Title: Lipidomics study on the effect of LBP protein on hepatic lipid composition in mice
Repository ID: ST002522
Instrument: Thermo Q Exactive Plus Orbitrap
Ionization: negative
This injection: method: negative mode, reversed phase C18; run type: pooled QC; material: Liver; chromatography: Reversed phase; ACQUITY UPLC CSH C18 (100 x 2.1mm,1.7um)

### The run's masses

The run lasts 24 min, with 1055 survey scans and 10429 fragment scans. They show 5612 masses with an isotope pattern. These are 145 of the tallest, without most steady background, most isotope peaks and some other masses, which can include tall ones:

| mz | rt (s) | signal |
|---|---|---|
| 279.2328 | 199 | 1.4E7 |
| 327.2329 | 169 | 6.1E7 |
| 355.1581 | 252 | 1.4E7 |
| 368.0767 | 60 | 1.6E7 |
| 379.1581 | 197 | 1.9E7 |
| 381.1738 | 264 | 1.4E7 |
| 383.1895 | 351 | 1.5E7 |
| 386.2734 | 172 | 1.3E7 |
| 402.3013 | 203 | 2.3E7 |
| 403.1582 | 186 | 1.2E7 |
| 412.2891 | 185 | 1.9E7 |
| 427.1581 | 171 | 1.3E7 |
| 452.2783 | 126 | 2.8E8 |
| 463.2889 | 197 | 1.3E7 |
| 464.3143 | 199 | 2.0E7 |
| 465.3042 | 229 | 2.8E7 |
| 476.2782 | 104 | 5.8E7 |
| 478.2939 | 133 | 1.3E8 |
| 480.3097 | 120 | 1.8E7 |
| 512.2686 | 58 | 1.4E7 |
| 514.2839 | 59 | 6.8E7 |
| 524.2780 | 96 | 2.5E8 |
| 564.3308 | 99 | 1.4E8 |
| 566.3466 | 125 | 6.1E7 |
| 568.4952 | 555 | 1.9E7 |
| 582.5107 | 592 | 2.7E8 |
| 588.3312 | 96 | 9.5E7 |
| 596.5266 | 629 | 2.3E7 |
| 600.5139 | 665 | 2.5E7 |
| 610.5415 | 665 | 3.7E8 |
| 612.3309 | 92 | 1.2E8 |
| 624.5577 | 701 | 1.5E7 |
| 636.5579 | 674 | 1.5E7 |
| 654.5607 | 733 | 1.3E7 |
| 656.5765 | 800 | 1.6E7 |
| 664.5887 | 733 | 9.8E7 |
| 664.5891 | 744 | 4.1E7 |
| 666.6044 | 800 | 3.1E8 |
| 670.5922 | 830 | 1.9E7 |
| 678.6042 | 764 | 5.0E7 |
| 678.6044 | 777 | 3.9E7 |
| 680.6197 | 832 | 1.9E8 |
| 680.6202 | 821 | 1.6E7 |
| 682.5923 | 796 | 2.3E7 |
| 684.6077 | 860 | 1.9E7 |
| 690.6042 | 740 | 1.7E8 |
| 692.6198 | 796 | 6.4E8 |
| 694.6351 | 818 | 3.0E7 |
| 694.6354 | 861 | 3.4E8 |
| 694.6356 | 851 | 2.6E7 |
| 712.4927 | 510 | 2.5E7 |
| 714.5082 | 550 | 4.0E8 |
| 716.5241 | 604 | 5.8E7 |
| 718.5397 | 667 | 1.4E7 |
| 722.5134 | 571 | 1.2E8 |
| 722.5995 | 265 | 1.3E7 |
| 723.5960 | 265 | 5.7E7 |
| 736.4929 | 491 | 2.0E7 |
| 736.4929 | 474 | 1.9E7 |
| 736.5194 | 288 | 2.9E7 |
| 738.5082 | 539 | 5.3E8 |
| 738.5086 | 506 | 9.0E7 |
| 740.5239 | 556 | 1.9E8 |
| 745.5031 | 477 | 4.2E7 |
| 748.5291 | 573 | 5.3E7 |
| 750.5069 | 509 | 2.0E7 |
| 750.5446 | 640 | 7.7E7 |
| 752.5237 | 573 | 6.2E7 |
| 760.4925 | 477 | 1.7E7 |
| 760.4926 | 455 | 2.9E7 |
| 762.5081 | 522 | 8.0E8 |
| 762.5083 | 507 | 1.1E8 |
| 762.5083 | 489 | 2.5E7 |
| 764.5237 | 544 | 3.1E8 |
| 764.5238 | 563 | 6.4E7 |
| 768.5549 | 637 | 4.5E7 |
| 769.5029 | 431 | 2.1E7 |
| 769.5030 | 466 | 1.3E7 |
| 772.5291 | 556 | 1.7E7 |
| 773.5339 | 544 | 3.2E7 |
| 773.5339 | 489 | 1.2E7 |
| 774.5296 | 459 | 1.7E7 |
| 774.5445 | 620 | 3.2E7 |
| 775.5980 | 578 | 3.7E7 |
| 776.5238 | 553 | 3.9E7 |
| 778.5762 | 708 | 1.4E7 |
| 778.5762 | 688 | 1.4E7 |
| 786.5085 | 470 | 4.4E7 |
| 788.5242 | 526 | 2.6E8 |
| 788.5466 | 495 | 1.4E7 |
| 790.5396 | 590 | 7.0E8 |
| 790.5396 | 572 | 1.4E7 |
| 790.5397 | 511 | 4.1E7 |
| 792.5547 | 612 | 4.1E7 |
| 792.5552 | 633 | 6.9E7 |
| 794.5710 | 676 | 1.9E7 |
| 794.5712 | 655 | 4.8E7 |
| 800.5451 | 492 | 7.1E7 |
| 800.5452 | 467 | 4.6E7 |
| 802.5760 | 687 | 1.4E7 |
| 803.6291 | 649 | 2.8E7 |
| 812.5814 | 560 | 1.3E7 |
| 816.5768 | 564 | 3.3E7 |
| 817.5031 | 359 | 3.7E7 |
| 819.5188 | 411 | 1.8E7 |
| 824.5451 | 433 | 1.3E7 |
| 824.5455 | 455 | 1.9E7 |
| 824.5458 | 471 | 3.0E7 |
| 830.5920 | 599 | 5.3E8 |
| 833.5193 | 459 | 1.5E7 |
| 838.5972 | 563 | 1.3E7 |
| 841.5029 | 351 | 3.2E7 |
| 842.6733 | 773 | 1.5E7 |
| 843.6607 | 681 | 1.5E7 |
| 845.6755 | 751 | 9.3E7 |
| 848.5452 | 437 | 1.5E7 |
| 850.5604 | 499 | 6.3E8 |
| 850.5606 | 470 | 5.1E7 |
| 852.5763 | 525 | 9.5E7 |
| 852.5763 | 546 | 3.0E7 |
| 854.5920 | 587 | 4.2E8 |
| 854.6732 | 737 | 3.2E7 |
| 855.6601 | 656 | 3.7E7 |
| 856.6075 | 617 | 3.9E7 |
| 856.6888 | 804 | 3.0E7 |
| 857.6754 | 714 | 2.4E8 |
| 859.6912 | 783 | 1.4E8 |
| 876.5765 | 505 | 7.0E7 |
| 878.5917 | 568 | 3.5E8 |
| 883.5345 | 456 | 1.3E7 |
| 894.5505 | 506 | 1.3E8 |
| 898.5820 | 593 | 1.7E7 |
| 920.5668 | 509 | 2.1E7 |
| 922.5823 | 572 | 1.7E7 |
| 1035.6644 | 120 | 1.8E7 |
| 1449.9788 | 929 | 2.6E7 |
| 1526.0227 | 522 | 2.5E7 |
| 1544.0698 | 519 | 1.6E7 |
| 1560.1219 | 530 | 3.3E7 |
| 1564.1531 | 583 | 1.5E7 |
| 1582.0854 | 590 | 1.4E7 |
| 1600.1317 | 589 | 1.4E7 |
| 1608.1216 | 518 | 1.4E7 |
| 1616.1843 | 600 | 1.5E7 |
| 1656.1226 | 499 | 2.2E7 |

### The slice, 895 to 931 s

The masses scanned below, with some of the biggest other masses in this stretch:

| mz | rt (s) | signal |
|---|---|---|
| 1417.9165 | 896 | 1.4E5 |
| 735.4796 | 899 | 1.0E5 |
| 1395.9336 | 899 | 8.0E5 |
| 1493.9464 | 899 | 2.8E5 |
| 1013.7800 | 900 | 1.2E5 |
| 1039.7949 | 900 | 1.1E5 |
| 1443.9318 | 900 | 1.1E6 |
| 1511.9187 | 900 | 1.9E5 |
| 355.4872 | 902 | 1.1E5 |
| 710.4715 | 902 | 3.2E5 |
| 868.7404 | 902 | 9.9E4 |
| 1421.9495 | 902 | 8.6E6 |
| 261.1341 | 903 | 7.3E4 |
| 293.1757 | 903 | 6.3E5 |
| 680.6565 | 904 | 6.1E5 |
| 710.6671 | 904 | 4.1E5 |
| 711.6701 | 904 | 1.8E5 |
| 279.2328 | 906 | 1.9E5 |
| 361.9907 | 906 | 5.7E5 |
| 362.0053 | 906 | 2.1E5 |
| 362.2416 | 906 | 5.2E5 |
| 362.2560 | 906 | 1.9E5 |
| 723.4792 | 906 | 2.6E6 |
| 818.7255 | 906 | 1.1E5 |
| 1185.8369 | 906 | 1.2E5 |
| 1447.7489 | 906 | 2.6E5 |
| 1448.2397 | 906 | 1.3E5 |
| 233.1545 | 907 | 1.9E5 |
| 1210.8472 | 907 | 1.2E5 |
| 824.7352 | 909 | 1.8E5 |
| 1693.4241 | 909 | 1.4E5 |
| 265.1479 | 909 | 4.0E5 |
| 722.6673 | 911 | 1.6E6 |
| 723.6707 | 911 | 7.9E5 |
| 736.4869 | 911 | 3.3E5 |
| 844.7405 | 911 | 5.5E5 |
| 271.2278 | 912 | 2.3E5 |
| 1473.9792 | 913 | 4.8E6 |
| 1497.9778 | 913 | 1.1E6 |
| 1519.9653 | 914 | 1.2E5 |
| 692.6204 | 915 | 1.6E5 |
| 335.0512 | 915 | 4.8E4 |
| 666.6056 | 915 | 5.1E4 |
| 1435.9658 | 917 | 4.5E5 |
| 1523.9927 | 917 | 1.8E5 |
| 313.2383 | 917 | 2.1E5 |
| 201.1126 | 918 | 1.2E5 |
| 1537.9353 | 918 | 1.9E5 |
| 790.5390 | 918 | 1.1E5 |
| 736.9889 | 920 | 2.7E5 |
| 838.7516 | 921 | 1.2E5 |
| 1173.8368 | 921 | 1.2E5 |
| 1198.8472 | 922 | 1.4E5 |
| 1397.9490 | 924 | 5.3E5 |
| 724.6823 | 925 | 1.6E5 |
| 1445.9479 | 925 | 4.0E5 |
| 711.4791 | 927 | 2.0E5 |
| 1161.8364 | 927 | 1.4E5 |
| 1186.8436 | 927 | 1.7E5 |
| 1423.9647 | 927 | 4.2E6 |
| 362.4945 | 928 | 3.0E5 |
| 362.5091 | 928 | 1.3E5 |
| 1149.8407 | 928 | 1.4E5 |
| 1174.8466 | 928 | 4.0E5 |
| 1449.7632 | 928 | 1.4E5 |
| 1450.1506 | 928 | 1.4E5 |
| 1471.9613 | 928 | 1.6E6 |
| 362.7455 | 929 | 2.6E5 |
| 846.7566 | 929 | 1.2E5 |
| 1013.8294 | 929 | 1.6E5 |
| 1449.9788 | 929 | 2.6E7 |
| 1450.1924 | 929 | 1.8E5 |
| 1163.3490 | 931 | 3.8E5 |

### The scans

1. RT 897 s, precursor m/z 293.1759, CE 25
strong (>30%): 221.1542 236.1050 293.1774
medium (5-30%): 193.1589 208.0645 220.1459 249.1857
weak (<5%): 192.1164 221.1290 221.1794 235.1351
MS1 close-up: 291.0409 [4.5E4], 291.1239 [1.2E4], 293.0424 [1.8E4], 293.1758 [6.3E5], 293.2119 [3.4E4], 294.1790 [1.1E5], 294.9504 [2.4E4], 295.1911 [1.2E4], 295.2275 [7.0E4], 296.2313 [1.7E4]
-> Formula candidates: C17H25O4-, score 0.92. Under C17H25O4-: assigned ions: 249.1857 C16H25O2-, 221.1542 C14H21O2-, 193.1589 C13H21O-.

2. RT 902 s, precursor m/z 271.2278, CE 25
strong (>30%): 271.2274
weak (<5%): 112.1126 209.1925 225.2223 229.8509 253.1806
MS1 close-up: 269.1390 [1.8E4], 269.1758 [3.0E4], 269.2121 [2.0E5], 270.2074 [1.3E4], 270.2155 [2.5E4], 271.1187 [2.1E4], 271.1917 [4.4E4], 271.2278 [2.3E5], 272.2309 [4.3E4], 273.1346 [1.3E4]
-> The ion is C16H31O3-.

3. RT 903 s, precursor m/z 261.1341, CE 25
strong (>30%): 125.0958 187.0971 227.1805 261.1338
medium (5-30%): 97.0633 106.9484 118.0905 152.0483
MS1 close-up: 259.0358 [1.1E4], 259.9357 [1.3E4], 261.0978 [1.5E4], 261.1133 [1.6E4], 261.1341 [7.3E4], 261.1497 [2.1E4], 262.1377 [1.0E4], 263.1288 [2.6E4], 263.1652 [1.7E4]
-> Tentative composition C12H21O6-.

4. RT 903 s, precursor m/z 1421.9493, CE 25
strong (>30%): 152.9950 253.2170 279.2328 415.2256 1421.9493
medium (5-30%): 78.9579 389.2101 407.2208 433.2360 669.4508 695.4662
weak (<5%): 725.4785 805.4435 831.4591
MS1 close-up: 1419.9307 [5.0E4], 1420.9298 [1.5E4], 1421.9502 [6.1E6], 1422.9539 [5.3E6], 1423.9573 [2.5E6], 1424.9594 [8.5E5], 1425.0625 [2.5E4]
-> C79H139O17P2-; most likely C79H140O17P2 as [M-H]-. No structure assigned. (p = 0.73). Likely class: Glycerophospholipids.
Fragment ions:
  152.9950: C3H6O5P-
  253.2170: C16H29O2-
  279.2328: C18H31O2-
  389.2101: C19H34O6P-
  407.2208: C19H36O7P-
  415.2256: C21H36O6P-
  433.2360: C21H38O7P-
  1421.9493: C79H139O17P2- (precursor)

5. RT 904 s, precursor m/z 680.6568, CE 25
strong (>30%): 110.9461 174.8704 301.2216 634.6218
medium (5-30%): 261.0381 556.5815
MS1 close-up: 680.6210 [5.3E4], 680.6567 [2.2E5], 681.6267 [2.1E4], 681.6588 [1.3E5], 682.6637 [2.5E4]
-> Reads as inorganic or metal-containing ion. (p = 0.65)

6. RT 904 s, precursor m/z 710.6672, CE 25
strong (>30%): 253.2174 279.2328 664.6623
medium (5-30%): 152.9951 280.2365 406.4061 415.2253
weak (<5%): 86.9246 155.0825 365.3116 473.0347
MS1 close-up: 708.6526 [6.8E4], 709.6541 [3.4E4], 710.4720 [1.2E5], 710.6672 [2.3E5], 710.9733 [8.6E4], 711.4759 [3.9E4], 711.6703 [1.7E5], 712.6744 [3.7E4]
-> The ion is C44H88NO5-. (p = 1.00). Likely class: Sphingolipids.
Fragment ions:
  253.2174: C16H29O2-
  279.2328: C18H31O2-
  406.4061: C27H52NO-
  664.6623: C43H86NO3- (loss of CH2O2)

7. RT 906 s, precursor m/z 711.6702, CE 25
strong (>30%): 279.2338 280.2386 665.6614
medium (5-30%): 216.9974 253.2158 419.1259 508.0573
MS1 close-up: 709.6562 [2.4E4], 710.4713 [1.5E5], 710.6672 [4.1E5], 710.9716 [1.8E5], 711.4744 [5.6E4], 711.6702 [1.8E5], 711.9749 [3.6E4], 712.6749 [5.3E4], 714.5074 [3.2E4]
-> The ion is C44H88NO5-. What was isolated is the M+1 isotope of that ion.

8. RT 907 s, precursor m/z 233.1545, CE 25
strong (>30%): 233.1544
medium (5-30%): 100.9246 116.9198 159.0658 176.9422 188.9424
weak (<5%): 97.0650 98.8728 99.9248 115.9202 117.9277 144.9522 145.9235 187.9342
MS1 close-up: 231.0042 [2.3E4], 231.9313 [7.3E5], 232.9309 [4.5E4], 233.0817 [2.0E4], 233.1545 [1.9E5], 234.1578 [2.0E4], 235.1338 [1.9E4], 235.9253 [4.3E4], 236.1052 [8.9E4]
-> Reads as inorganic or metal-containing ion. This scan alone may not settle the call. (p = 0.78)

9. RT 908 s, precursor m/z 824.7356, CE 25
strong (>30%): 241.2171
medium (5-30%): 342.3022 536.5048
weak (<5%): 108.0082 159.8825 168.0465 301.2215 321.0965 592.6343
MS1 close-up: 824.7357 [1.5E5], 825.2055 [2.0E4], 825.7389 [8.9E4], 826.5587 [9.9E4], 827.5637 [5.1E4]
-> C50H98NO7-; most likely C49H97NO5 as [M+HCOO]-. No structure assigned. (p = 0.98). Likely class: Fatty Acyls.
Structure candidates for C49H97NO5 [M+HCOO]-, most likely first:
  CCCCCCCCCCCCCCCC(O)C(CO)NC(=O)CC(CCCCCCCCCCCCC)OC(=O)CCCCCCCCCCCCCC 19%
  CCCCCCCCCCCCCCCCC(O)C(CO)NC(=O)CC(CCCCCCCCCCCC)OC(=O)CCCCCCCCCCCCCC 13%
  CCCCCCCCCCCCCCCC(CC(=O)NC(CO)C(O)CCCCCCCCCCCCC)OC(=O)CCCCCCCCCCCCCC 10%
  CCCCCCCCCCCCCCCCC(CC(=O)NC(CO)C(O)CCCCCCCCCCCC)OC(=O)CCCCCCCCCCCCCC 5%
  CCCCCCCCCCCCCCCCCC(O)C(CO)NC(=O)CC(CCCCCCCCCCC)OC(=O)CCCCCCCCCCCCCC 4%
  something else 49%
Fragment ions:
  241.2171: C15H29O2-
  536.5048: C34H66NO3-

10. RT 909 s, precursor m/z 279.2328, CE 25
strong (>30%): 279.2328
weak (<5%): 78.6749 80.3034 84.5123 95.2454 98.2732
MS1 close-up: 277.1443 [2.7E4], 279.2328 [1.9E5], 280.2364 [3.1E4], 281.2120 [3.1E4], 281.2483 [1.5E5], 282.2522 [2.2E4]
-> Tentative composition C18H31O2-. May be an in-source fragment.

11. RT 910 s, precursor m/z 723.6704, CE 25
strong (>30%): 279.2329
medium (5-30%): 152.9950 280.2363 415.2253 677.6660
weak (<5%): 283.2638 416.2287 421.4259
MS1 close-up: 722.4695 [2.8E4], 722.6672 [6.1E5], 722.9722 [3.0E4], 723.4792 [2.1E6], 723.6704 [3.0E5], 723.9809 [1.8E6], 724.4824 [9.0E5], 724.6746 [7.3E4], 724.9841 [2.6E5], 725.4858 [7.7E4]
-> The ion is C45H88NO5-. (p = 0.98) Likely class: Sphingolipids. What was isolated is the M+1 isotope of that ion. The spectrum may be mixed.

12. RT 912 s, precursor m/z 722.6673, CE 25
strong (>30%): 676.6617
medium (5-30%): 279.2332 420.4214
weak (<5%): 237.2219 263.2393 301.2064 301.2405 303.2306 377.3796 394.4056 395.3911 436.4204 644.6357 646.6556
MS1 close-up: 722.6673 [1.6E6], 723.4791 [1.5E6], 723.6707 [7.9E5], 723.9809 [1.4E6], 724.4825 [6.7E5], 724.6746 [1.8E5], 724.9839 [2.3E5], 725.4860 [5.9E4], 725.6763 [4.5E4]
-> The ion is C45H88NO5-. (p = 1.00). Likely class: Sphingolipids.
Fragment ions:
  279.2332: C18H31O2-
  420.4214: C28H54NO-
  676.6617: C44H86NO3- (loss of CH2O2)

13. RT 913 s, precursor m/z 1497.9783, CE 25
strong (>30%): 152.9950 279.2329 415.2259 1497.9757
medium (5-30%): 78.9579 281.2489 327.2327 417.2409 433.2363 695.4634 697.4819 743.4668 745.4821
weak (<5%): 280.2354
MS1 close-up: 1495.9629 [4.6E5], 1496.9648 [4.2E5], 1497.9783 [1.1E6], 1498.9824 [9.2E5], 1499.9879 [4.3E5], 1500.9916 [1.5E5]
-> Tentative composition C85H141O17P2-. What was isolated is the M+2 isotope of that ion. (p = 0.52)

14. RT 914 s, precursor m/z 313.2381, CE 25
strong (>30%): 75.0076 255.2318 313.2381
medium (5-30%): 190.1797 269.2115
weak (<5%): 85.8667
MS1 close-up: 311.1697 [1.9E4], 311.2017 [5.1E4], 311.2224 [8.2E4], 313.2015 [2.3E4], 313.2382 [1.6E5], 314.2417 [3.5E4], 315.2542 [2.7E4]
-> C18H33O4-; most likely C18H34O4 as [M-H]-. No structure assigned.

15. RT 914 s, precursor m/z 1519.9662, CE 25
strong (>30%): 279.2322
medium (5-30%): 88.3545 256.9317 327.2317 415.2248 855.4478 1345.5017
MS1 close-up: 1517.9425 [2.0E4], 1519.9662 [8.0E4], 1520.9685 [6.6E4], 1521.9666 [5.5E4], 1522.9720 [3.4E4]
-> Likely the lipid CL 78:14 (C87H142O17P2, [M-H]-). (p = 0.72).
Fragment ions:
  279.2322: C18H31O2-
  327.2317: C22H31O2-
  415.2248: C21H36O6P-

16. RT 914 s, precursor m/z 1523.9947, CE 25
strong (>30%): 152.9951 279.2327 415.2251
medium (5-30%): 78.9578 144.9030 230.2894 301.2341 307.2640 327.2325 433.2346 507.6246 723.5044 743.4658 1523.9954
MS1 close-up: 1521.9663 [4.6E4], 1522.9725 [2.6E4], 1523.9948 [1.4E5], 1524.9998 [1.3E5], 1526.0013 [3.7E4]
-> Tentative composition C87H145O17P2-. This scan alone may not settle the call. (p = 0.74).
Fragment ions:
  152.9951: C3H6O5P-
  279.2327: C18H31O2-
  307.2640: C20H35O2-
  327.2325: C22H31O2-
  415.2251: C21H36O6P-
  433.2346: C21H38O7P-
  1523.9954: C87H145O17P2- (precursor)

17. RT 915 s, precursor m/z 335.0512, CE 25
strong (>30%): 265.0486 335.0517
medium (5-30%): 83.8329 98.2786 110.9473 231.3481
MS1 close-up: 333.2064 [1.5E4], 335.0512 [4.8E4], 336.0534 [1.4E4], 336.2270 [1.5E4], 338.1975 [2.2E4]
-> [M-H]- of C15H10F6O2: Bisphenol AF, Oc1ccc(C(c2ccc(O)cc2)(C(F)(F)F)C(F)(F)F)cc1, or an isomer much like it. (p = 0.90).
Structure candidates for C15H10F6O2 [M-H]-, most likely first:
  Bisphenol AF, Oc1ccc(C(c2ccc(O)cc2)(C(F)(F)F)C(F)(F)F)cc1 43%
  something else 57%
Fragment ions:
  265.0486: C14H8F3O2- (loss of CHF3)
  335.0517: C15H9F6O2- (precursor)

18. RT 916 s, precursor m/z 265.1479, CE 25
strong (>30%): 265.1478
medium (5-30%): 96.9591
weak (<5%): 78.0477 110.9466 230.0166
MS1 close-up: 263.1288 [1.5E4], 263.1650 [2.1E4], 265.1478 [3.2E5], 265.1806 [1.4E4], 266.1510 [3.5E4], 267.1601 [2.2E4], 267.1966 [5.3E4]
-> Tentative composition C12H25O4S-. (p = 0.51).
Structure candidates for C12H26O4S [M-H]-, most likely first:
  Dodecyl sulfate, CCCCCCCCCCCCOS(=O)(=O)O 34%
  something else 66%
Fragment ions:
  78.0477: C6H6-•
  96.9591: HO4S-
  265.1478: C12H25O4S- (precursor)

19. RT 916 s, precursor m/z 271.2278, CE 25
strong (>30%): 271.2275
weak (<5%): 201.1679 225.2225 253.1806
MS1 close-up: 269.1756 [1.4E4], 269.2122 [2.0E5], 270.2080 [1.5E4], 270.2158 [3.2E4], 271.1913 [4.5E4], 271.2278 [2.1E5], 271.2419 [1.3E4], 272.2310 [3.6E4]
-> The ion is C16H31O3-.

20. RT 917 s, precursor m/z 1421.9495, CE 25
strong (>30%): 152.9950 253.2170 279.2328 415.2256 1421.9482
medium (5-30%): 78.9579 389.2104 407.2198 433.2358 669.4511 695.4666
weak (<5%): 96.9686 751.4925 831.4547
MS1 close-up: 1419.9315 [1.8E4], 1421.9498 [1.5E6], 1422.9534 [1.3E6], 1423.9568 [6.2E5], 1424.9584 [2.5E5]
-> C79H139O17P2-; most likely C79H140O17P2 as [M-H]-. No structure assigned. (p = 0.73). Likely class: Glycerophospholipids.
Fragment ions:
  152.9950: C3H6O5P-
  253.2170: C16H29O2-
  279.2328: C18H31O2-
  389.2104: C19H34O6P-
  407.2198: C19H36O7P-
  415.2256: C21H36O6P-
  433.2358: C21H38O7P-
  1421.9482: C79H139O17P2- (precursor)

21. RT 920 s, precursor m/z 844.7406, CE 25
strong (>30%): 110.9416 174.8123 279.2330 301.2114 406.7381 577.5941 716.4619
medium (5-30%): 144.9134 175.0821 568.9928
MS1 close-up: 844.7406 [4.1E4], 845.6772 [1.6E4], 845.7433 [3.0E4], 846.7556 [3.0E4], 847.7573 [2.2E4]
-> Tentatively the lipid Cer 51:4;O3 (C51H95NO4, [M+CH3COO]-). Some main peaks are unassigned, so the spectrum may be mixed.

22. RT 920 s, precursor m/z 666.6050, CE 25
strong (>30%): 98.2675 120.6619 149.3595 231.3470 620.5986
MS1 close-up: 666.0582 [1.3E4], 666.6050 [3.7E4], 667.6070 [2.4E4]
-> The ion is C41H80NO5-. This scan alone may not settle the call. Some main peaks are unassigned, so the spectrum may be mixed.

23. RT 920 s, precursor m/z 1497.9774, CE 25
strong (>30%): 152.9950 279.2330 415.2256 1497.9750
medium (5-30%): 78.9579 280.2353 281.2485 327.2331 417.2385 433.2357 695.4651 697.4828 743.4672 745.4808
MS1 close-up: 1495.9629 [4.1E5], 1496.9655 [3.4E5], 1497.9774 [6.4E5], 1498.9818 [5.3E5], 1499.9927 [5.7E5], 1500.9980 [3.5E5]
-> Tentative composition C85H141O17P2-. What was isolated is the M+2 isotope of that ion. (p = 0.52)

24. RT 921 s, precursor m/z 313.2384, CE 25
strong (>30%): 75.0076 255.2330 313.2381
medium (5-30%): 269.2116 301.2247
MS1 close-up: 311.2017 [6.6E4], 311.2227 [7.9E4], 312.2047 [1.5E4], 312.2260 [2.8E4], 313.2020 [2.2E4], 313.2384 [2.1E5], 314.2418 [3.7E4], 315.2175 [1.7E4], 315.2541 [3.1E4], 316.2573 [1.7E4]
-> C18H33O4-; most likely C18H34O4 as [M-H]-. No structure assigned.

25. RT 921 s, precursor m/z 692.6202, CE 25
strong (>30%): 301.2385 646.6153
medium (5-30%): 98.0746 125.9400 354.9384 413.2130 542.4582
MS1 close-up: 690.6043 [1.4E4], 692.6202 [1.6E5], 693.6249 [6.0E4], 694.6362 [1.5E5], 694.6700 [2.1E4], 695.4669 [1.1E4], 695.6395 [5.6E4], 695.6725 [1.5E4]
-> Tentative composition C43H82NO5-. (p = 0.86).
Fragment ions:
  301.2385: C17H33O4-
  646.6153: C42H80NO3- (loss of CH2O2)

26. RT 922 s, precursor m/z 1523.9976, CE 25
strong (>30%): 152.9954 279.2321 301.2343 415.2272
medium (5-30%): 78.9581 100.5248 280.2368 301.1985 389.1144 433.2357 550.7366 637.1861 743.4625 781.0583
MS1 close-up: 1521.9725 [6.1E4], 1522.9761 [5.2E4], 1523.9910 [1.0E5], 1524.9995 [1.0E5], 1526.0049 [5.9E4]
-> Tentative composition C87H145O17P2-. This scan alone may not settle the call. (p = 0.74).
Fragment ions:
  78.9581: O3P-
  152.9954: C3H6O5P-
  279.2321: C18H31O2-
  389.1144: C13H27O9P2-
  415.2272: C28H31O3-
  433.2357: C21H38O7P-

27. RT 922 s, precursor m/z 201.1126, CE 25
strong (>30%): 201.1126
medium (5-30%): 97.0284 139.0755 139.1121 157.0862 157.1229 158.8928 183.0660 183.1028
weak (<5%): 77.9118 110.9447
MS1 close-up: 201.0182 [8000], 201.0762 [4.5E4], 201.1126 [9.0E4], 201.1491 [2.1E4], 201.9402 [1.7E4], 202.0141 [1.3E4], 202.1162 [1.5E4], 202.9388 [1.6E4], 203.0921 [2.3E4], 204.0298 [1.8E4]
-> Tentatively Sebacic acid, O=C(O)CCCCCCCCC(=O)O or a related isomer (C10H18O4, [M-H]-). (p = 0.67).
Structure candidates for C10H18O4 [M-H]-, most likely first:
  Sebacic acid, O=C(O)CCCCCCCCC(=O)O 34%
  something else 66%
Fragment ions:
  139.0755: C8H11O2- (loss of C2H6O2)
  139.1121: C9H15O- (loss of CH2O3)
  157.0862: C8H13O3- (loss of C2H4O)
  157.1229: C9H17O2- (loss of CO2)
  183.1028: C10H15O3- (loss of H2O)
  201.1126: C10H17O4- (precursor)

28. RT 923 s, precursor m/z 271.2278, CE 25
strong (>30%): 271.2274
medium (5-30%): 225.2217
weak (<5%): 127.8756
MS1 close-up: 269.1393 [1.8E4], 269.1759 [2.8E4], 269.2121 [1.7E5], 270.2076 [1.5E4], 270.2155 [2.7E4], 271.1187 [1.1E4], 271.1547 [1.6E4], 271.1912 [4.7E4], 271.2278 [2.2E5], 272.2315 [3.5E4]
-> Tentative composition C16H31O3-. (p = 0.90). Likely class: Fatty Acyls. This scan alone may not settle the call.
Fragment ions:
  225.2217: C15H29O- (loss of CH2O2)
  271.2274: C16H31O3- (precursor)

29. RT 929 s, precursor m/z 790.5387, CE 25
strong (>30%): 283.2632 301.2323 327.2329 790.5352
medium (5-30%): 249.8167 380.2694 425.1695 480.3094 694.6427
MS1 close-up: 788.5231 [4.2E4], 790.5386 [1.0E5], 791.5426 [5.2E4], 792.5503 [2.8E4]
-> C45H77NO8P-; most likely C45H78NO8P as [M-H]-. No structure assigned. (p = 0.97). Likely class: Glycerophospholipids.
Fragment ions:
  283.2632: C18H35O2-
  327.2329: C22H31O2-
  480.3094: C23H47NO7P-
  790.5352: C45H77NO8P- (precursor)

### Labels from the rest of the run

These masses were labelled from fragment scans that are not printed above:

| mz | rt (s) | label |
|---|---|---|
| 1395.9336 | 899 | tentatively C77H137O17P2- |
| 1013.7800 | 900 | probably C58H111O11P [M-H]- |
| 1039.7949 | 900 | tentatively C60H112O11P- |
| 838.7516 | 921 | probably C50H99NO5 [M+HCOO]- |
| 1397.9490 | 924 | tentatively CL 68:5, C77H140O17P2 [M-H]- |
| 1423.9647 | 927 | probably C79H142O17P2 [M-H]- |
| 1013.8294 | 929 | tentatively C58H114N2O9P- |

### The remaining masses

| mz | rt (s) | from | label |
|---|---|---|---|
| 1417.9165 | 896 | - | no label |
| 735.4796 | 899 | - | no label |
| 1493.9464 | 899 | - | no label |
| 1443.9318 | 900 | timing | probably [M+Na-2H]- of the molecule that gives 1421.9495 (C79H140O17P2) |
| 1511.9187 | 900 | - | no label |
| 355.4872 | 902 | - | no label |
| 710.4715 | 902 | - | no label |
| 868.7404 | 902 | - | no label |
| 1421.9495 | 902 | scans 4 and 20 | probably C79H140O17P2 [M-H]- |
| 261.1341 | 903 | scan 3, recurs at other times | tentatively C12H21O6- (perhaps background, or a peak's tail) |
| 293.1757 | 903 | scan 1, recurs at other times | no label (perhaps background, or a peak's tail) |
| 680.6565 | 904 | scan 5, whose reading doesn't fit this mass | no label |
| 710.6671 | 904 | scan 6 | C44H88NO5- |
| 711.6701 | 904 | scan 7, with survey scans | probably an isotope peak of 710.6671 |
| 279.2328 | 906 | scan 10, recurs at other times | tentatively C18H31O2- (perhaps background, or a peak's tail) |
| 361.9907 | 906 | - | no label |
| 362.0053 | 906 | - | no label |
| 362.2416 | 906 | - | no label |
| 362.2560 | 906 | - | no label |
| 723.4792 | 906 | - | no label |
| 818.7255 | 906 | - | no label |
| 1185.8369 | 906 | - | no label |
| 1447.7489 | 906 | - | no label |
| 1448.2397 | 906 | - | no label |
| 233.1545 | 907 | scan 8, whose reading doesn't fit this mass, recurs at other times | no label (perhaps background, or a peak's tail) |
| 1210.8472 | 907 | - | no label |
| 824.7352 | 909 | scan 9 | probably C49H97NO5 [M+HCOO]- |
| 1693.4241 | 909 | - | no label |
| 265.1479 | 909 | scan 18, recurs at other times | tentatively C12H25O4S- (perhaps background, or a peak's tail) |
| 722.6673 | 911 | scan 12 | C45H88NO5- |
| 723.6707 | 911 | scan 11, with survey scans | probably an isotope peak of 722.6673 |
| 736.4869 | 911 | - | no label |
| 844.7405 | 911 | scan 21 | tentatively Cer 51:4;O3, C51H95NO4 [M+CH3COO]- (the spectrum may be mixed) |
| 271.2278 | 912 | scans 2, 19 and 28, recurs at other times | probably C16H31O3- (perhaps background, or a peak's tail) |
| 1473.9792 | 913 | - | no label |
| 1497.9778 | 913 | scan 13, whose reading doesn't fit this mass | no label |
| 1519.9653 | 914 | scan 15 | likely CL 78:14, C87H142O17P2 [M-H]- |
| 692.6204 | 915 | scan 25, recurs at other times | tentatively C43H82NO5- (perhaps background, or a peak's tail) |
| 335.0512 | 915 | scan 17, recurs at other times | Bisphenol AF or an isomer, C15H10F6O2 [M-H]-, usually a lab contaminant (perhaps background, or a peak's tail) |
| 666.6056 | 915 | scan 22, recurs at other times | probably C41H80NO5- (the spectrum may be mixed) (perhaps background, or a peak's tail) |
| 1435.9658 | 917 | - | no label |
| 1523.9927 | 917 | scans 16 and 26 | tentatively C87H145O17P2- |
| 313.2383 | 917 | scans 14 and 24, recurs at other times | probably C18H34O4 [M-H]- (perhaps background, or a peak's tail) |
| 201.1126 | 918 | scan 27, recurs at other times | tentatively Sebacic acid or an isomer, C10H18O4 [M-H]- (perhaps background, or a peak's tail) |
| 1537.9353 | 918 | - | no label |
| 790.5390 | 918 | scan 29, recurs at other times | probably C45H78NO8P [M-H]- (perhaps background, or a peak's tail) |
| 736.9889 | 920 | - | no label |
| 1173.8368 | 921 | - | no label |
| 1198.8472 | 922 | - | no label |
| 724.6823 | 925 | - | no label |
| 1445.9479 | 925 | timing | probably [M+Na-2H]- of the molecule that gives 1423.9647 (C79H142O17P2) |
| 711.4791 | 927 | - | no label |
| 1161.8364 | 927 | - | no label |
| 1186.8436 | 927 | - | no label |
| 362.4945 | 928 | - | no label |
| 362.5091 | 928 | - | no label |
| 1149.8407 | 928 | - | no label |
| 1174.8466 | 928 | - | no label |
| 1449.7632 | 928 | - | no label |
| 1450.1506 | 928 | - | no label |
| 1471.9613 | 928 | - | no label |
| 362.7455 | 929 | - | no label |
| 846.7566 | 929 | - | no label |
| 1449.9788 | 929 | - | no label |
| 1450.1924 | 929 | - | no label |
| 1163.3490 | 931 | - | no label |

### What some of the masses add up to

- At 902 s, 2 masses probably come from one molecule, C79H140O17P2: 1421.9495 [M-H]- and 1443.9318 [M+Na-2H]-.
- At 927 s, 2 masses probably come from one molecule, C79H142O17P2: 1423.9647 [M-H]- and 1445.9479 [M+Na-2H]-.